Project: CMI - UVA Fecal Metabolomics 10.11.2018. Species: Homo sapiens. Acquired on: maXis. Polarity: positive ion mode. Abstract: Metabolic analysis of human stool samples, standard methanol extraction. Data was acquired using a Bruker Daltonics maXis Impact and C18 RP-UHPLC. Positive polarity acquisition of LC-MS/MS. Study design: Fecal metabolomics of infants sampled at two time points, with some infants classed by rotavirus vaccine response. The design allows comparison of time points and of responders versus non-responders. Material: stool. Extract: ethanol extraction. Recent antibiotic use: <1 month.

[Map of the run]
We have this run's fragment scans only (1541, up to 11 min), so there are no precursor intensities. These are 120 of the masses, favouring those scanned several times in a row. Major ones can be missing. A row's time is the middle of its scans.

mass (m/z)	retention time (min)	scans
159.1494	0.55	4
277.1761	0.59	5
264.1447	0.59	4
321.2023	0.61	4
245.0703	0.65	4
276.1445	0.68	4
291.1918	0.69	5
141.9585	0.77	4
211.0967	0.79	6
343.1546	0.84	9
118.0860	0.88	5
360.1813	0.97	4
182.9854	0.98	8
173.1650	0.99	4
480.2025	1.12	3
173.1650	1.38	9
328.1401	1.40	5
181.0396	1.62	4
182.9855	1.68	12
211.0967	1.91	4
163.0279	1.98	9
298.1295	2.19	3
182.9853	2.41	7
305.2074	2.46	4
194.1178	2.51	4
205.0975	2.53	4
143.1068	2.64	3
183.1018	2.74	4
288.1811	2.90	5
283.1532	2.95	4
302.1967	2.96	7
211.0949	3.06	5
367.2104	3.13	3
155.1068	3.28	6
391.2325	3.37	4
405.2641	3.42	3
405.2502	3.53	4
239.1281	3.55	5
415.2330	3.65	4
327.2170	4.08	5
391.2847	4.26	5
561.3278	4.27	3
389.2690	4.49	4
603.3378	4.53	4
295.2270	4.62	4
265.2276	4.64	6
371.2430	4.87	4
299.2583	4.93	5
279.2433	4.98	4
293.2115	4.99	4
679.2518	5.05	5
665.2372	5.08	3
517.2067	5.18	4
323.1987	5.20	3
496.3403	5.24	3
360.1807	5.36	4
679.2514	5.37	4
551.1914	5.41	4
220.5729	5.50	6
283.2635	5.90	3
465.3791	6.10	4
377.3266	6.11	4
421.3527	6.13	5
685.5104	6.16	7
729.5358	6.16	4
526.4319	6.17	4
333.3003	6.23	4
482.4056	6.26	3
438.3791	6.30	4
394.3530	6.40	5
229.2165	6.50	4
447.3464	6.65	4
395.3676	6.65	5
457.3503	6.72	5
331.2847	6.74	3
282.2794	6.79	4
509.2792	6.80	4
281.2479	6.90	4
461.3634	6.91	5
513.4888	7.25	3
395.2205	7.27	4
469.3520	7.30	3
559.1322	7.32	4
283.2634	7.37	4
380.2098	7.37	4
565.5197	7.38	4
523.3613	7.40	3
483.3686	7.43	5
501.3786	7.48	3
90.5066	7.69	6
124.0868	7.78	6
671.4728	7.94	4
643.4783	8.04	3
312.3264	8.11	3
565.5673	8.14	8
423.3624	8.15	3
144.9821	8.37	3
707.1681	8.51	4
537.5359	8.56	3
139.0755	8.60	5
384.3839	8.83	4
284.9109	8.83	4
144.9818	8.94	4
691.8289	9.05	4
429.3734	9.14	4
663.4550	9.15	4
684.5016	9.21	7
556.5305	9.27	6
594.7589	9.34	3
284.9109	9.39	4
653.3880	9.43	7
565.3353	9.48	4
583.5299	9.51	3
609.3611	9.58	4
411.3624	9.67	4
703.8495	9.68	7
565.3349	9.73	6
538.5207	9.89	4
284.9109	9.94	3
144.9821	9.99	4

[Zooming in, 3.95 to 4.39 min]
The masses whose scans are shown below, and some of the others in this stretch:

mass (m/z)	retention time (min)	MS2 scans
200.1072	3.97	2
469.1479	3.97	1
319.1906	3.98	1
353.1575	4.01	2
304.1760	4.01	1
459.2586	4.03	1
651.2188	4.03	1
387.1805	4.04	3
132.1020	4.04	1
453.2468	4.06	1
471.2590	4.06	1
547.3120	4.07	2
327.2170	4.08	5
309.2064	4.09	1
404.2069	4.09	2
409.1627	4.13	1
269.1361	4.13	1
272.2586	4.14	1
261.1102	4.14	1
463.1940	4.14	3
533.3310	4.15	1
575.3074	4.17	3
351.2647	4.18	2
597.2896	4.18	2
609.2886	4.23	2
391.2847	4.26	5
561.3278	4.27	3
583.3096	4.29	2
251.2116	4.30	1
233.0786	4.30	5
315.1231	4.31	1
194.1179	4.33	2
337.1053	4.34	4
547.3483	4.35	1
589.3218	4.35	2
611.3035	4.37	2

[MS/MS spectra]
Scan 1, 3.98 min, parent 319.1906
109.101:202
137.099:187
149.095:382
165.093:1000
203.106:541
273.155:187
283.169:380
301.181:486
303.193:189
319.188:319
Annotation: C19H27O4+; most likely C19H26O4 as [M+H]+. No structure assigned.

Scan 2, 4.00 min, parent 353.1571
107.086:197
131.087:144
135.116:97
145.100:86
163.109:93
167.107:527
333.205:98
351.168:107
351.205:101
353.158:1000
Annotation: Ion formula probably C16H26NaO7+. (p = 0.68).
Annotated peaks:
- 107.086 C8H11+
- 135.116 C10H15+
- 163.109 C9H16NaO+ (C7H10O6 lost)
- 167.107 C10H15O2+ (C6H11NaO5 lost)
- 353.158 C16H26NaO7+ precursor

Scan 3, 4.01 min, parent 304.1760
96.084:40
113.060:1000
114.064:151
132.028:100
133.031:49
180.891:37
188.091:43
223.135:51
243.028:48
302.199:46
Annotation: Ion formula probably C14H26NO6+. (p = 0.86). Likely class: Carboxylic acids and derivatives.
Annotated peaks:
- 113.060 C6H9O2+ (C8H17NO4 lost)
- 132.028 C4H6NO4+ (C10H20O2 lost)
- 188.091 C8H14NO4+ (C6H12O2 lost)

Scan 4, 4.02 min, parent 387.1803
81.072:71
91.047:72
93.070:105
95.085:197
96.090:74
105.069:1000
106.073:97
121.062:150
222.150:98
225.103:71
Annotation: Tentatively Cc1ccc(C2OC3COC(c4ccc(C)cc4)OC3C(C(O)CO)O2)cc1 (C22H26O6, [M+H]+). (p = 0.68).
Annotated peaks:
- 93.070 C7H9+
- 95.085 C7H11+
- 105.069 C8H9+
Chance of each structure for C22H26O6 [M+H]+:
- 68% Cc1ccc(C2OC3COC(c4ccc(C)cc4)OC3C(C(O)CO)O2)cc1
- 4% Cc1cccc(C2OC3COC(c4cccc(C)c4)OC3C(C(O)CO)O2)c1
- 28% something else

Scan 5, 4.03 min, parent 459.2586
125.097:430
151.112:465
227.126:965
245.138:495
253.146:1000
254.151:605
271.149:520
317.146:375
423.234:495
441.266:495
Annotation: Low-mass fragments fit 151.112 C10H15O+. No formula scored well. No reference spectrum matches.

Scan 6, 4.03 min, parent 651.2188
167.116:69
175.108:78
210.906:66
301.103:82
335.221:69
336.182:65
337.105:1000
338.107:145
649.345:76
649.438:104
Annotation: Ion formula probably C36H36NaO10+. This scan alone may not settle the call.

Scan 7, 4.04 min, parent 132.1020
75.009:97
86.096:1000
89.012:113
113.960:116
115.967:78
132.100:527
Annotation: C6H14NO2+; most likely C6H13NO2 as [M+H]+. No structure assigned. (p = 0.97).
Annotated peaks:
- 86.096 C5H12N+ (CH2O2 lost)
- 132.100 C6H14NO2+ precursor

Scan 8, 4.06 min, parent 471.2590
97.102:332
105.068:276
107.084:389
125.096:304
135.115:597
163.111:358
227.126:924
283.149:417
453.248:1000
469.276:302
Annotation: Ion formula probably C24H39O9+.

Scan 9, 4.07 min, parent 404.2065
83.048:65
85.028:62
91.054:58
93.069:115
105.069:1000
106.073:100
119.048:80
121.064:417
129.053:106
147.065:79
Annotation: Comes out with scan 4, and the two masses fit one molecule, C22H26O6, as [M+H]+ there and [M+NH4]+ here. So this ion is probably C22H30NO6+.
Annotated peaks:
- 85.028 C4H5O2+
- 91.054 C7H7+
- 93.069 C7H9+
- 105.069 C8H9+
- 119.048 C8H7O+
- 121.064 C8H9O+
- 147.065 C6H11O4+
Chance of each structure for C22H26O6 [M+NH4]+:
- 47% Cc1ccc(C2OC3COC(c4ccc(C)cc4)OC3C(C(O)CO)O2)cc1
- 9% Cc1ccc(C2OCC(C(O)C(O)C3COC(c4ccc(C)cc4)O3)O2)cc1
- 4% Cc1ccccc1C1OC2COC(c3ccccc3C)OC2C(C(O)CO)O1
- 3% Cc1ccc(C2OCC(C3OC(c4ccc(C)cc4)OC3C(O)CO)O2)cc1
- 37% something else

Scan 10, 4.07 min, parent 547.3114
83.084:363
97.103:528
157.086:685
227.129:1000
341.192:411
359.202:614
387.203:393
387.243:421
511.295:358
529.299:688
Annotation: Precursor loses H2O to 529.299. Low-mass fragments fit 157.086 C8H13O3+. No formula scored well. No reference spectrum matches.

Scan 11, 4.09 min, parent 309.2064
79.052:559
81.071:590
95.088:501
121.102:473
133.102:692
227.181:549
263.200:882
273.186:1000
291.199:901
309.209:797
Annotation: Precursor loses CH2O2 to 263.200. No formula scored well. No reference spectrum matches.

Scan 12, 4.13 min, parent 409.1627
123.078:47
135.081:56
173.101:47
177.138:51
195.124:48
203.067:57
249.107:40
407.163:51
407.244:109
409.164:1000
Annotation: Ion formula probably C22H26NaO6+.

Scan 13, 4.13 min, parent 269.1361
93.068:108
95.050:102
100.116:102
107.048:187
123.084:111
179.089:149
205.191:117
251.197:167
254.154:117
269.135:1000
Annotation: Ion formula probably C12H22NaO5+. Another ion of the same compound would help confirm this.

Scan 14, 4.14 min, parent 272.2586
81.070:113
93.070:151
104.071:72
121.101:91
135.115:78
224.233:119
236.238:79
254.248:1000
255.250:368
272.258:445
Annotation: C16H34NO2+; most likely C16H33NO2 as [M+H]+. No structure assigned. (p = 0.83).
Annotated peaks:
- 81.070 C6H9+
- 93.070 C7H9+
- 104.071 C4H10NO2+ (C12H24 lost)
- 121.101 C9H13+
- 254.248 C16H32NO+ (H2O lost)
- 272.258 C16H34NO2+ precursor

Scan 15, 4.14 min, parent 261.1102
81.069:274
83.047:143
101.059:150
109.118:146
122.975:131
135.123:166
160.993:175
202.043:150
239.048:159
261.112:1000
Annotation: No formula scored well. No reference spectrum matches.

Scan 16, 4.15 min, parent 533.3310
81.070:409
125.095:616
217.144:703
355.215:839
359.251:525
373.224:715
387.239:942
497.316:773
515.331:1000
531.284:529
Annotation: No formula scored well. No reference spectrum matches.

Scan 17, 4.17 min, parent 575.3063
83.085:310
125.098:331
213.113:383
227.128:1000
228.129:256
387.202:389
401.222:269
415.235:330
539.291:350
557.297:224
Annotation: Ion formula probably C28H47O12+.
Annotated peaks:
- 83.085 C6H11+
- 213.113 C11H17O4+
- 227.128 C12H19O4+
- 387.202 C19H31O8+ (C9H16O4 lost)

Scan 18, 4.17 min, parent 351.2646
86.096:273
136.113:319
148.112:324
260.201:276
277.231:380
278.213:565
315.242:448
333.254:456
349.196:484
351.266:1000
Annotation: Precursor loses H2O to 333.254, 2 H2O to 315.242, C3H9NO2 to 260.201. Low-mass fragments fit 148.112 C10H14N+, 86.096 C5H12N+. No formula scored well. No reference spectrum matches.

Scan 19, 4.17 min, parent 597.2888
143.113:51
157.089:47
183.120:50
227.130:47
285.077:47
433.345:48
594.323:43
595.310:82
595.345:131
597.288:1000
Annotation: The ion is C28H46NaO12+. Another ion of the same compound would help confirm this.

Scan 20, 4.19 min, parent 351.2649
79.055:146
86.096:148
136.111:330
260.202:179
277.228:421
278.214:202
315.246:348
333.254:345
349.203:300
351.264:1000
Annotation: Ion formula probably C20H35N2O3+.

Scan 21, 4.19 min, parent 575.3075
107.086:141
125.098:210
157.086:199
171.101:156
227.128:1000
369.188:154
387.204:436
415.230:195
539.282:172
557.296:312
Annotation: Ion formula probably C28H47O12+. (p = 0.59).
Annotated peaks:
- 107.086 C8H11+
- 157.086 C8H13O3+
- 171.101 C9H15O3+
- 227.128 C12H19O4+
- 557.296 C28H45O11+ (H2O lost)

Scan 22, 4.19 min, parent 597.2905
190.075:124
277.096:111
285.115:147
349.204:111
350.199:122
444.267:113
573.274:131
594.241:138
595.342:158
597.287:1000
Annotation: Ion formula probably C28H46NaO12+. Another ion of the same compound would help confirm this.

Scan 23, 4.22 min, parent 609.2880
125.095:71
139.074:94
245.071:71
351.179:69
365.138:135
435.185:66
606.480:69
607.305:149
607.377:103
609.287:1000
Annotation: No formula scored well. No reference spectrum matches.

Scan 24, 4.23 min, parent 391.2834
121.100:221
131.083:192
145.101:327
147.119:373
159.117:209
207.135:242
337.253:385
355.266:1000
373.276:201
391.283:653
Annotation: The ion is C24H39O4+. This scan alone may not settle the call.

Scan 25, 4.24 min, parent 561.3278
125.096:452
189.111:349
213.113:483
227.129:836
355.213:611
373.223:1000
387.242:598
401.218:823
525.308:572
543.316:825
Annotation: The ion is C28H49O11+.

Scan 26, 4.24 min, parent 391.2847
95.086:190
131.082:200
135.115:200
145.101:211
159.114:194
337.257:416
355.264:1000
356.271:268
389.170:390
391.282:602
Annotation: The ion is C24H39O4+.

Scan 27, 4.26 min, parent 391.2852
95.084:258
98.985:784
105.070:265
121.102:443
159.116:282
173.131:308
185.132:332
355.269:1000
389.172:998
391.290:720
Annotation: No formula scored well. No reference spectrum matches.

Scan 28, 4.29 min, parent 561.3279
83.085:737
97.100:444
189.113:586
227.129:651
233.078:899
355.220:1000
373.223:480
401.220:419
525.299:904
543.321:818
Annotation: The ion is C28H49O11+. This scan alone may not settle the call.

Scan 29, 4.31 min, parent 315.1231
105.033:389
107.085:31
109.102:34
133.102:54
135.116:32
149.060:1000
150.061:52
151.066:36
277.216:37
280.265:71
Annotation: [M+H]+ of C18H18O5; a weak lead is Diethylene glycol dibenzoate, O=C(OCCOCCOC(=O)c1ccccc1)c1ccccc1 or something close to it. This scan alone may not settle the call. (p = 0.69).
Annotated peaks:
- 105.033 C7H5O+
- 149.060 C9H9O2+ (C9H10O3 lost)
Chance of each structure for C18H18O5 [M+H]+:
- 46% Diethylene glycol dibenzoate, O=C(OCCOCCOC(=O)c1ccccc1)c1ccccc1
- 54% something else

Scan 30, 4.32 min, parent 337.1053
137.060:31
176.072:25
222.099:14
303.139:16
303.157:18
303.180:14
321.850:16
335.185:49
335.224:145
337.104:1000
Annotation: Ion formula probably C18H18NaO5+. Another ion of the same compound would help confirm this.

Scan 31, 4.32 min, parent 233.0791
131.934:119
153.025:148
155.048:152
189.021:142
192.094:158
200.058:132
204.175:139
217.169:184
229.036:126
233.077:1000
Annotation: Ion formula probably C11H14NaO4+. This scan alone may not settle the call. Much of the strong signal is not assigned to this ion.

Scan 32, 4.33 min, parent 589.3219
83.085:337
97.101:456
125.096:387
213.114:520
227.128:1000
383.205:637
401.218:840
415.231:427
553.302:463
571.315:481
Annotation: Ion formula probably C29H49O12+.
Annotated peaks:
- 83.085 C6H11+
- 97.101 C7H13+
- 125.096 C8H13O+
- 227.128 C12H19O4+
- 383.205 C20H31O7+
- 401.218 C20H33O8+ (C9H16O4 lost)
- 415.231 C21H35O8+ (C8H14O4 lost)

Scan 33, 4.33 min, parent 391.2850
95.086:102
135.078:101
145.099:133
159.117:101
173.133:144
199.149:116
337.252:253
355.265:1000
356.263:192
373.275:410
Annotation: C24H39O4+; most likely C24H38O4 as [M+H]+. No structure assigned.

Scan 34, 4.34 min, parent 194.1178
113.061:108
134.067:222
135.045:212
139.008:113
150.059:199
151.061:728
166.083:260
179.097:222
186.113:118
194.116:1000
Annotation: C11H16NO2+; most likely C11H15NO2 as [M+H]+. No structure assigned. Much of the strong signal is not assigned to this ion.

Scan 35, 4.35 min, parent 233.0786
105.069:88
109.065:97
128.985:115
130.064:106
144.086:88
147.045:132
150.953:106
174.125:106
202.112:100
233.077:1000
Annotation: Ion formula probably C11H14NaO4+. This scan alone may not settle the call.

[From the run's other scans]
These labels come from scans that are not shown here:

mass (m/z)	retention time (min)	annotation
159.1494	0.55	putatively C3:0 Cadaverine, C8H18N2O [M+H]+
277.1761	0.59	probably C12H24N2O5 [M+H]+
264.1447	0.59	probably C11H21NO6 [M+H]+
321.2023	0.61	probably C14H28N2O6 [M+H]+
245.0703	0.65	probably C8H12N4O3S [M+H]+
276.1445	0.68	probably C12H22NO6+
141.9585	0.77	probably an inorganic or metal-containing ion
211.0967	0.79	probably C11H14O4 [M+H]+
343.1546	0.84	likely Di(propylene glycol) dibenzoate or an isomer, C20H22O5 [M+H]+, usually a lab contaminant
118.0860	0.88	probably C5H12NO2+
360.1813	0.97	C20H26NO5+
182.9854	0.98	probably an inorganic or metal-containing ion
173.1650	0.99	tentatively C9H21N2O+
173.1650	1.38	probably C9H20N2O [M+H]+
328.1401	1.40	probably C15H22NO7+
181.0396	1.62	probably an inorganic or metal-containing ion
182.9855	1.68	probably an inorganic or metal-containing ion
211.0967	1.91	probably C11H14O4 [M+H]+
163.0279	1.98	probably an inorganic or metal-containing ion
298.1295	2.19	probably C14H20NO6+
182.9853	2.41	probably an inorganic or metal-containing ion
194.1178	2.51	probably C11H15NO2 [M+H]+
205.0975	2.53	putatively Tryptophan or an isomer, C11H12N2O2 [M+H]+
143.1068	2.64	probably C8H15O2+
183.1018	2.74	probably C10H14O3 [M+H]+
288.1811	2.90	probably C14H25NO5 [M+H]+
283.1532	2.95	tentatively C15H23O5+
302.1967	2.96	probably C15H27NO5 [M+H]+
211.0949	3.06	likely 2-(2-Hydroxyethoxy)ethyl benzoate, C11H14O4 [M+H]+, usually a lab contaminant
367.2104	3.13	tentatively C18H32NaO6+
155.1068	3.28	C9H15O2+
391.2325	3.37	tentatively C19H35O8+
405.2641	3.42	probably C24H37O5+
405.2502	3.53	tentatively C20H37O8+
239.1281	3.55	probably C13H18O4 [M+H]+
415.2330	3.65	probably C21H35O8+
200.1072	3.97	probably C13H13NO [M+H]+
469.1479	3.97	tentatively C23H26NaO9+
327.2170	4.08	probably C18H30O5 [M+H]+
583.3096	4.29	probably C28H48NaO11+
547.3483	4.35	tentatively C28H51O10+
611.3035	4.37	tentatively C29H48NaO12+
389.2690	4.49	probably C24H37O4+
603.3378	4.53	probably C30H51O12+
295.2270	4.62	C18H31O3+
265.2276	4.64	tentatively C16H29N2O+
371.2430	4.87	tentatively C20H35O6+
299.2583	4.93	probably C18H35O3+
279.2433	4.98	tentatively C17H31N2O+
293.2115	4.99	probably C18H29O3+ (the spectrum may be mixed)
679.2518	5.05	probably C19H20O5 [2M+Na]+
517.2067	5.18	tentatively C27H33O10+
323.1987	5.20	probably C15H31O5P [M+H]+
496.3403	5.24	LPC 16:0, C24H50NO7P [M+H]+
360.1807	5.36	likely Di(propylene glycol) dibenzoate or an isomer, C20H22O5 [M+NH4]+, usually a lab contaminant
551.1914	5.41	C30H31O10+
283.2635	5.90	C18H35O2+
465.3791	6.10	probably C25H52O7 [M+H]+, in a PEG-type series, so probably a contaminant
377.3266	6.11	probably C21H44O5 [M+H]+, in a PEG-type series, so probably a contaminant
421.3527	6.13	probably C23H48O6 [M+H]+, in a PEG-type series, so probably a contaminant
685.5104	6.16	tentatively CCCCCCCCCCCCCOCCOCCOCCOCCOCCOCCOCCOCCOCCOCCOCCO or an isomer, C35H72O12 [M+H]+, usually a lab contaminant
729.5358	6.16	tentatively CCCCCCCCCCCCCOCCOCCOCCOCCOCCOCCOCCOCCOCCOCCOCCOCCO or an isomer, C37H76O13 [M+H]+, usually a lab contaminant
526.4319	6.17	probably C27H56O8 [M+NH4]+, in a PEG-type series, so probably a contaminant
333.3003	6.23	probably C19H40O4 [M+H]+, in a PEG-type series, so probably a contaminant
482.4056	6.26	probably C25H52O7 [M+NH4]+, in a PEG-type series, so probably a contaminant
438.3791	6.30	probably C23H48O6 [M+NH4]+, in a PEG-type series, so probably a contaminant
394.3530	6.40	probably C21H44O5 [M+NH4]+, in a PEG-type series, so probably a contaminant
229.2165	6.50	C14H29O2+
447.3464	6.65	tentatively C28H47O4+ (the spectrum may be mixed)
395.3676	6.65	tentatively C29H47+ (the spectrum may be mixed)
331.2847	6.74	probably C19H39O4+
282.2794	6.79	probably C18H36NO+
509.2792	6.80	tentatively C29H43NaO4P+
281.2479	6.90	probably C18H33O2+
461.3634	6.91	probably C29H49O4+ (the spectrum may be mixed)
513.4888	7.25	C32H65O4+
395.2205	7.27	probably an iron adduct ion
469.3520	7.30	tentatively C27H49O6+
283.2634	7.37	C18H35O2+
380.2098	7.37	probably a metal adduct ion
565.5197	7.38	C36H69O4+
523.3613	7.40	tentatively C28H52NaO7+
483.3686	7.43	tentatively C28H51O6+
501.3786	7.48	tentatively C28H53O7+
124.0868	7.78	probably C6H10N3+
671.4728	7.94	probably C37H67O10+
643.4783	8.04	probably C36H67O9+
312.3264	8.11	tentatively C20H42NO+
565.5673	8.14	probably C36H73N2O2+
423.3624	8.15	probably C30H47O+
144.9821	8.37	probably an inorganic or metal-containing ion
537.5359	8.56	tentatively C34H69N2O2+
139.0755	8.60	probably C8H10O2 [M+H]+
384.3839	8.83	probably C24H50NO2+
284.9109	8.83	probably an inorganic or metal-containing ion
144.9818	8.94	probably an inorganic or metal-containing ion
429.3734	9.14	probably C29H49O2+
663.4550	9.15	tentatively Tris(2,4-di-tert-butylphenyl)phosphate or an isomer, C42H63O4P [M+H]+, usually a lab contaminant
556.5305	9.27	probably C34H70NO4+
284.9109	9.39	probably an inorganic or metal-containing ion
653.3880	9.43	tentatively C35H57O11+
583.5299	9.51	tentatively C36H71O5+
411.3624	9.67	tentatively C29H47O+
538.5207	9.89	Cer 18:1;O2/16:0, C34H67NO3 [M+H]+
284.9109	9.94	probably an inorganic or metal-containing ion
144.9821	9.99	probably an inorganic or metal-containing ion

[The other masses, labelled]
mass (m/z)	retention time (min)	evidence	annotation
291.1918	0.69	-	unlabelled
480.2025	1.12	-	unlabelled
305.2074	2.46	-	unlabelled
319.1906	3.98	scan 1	probably C19H26O4 [M+H]+
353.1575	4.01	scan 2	tentatively C16H26NaO7+
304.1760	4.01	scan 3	tentatively C14H26NO6+
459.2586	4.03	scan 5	unlabelled
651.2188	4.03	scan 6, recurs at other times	tentatively C36H36NaO10+ (perhaps background, or a peak's tail)
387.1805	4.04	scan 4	tentatively Cc1ccc(C2OC3COC(c4ccc(C)cc4)OC3C(C(O)CO)O2)cc1, C22H26O6 [M+H]+
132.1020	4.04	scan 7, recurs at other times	probably C6H13NO2 [M+H]+ (perhaps background, or a peak's tail)
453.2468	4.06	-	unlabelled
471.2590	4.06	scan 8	tentatively C24H39O9+
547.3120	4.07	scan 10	unlabelled
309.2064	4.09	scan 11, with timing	probably [M+H-H2O]+ of the molecule that gives 327.2170 (C18H30O5)
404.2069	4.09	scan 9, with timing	probably [M+NH4]+ of the molecule that gives 387.1805 (C22H26O6)
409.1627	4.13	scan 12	tentatively C22H26NaO6+
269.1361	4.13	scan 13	tentatively C12H22NaO5+
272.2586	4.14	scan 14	probably C16H33NO2 [M+H]+
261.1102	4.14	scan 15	unlabelled
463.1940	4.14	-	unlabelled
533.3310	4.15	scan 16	unlabelled
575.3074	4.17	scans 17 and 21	tentatively C28H47O12+
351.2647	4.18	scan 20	tentatively C20H35N2O3+
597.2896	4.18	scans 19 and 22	probably C28H46NaO12+
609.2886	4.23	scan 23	unlabelled
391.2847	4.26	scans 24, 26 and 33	probably C24H38O4 [M+H]+
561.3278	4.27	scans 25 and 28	probably C28H49O11+
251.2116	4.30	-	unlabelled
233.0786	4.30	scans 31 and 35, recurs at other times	tentatively C11H14NaO4+ (the spectrum may be mixed) (perhaps background, or a peak's tail)
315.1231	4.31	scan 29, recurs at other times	tentatively Diethylene glycol dibenzoate or an isomer, C18H18O5 [M+H]+, usually a lab contaminant (perhaps background, or a peak's tail)
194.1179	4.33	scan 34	probably C11H15NO2 [M+H]+ (the spectrum may be mixed)
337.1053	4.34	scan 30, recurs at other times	tentatively C18H18NaO5+ (perhaps background, or a peak's tail)
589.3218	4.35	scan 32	tentatively C29H49O12+
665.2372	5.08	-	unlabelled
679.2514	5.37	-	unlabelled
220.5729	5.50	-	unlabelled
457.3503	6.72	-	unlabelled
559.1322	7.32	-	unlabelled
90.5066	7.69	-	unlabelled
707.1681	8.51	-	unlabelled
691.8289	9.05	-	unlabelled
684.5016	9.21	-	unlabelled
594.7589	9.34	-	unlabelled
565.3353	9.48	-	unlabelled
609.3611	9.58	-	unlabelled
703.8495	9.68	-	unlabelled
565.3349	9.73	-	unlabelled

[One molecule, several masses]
- At 4.04 min, 2 masses probably come from one molecule, tentatively Cc1ccc(C2OC3COC(c4ccc(C)cc4)OC3C(C(O)CO)O2)cc1 (C22H26O6): 387.1805 [M+H]+ and 404.2069 [M+NH4]+.
- At 4.08 min, 2 masses probably come from one molecule, C18H30O5: 327.2170 [M+H]+ and 309.2064 [M+H-H2O]+.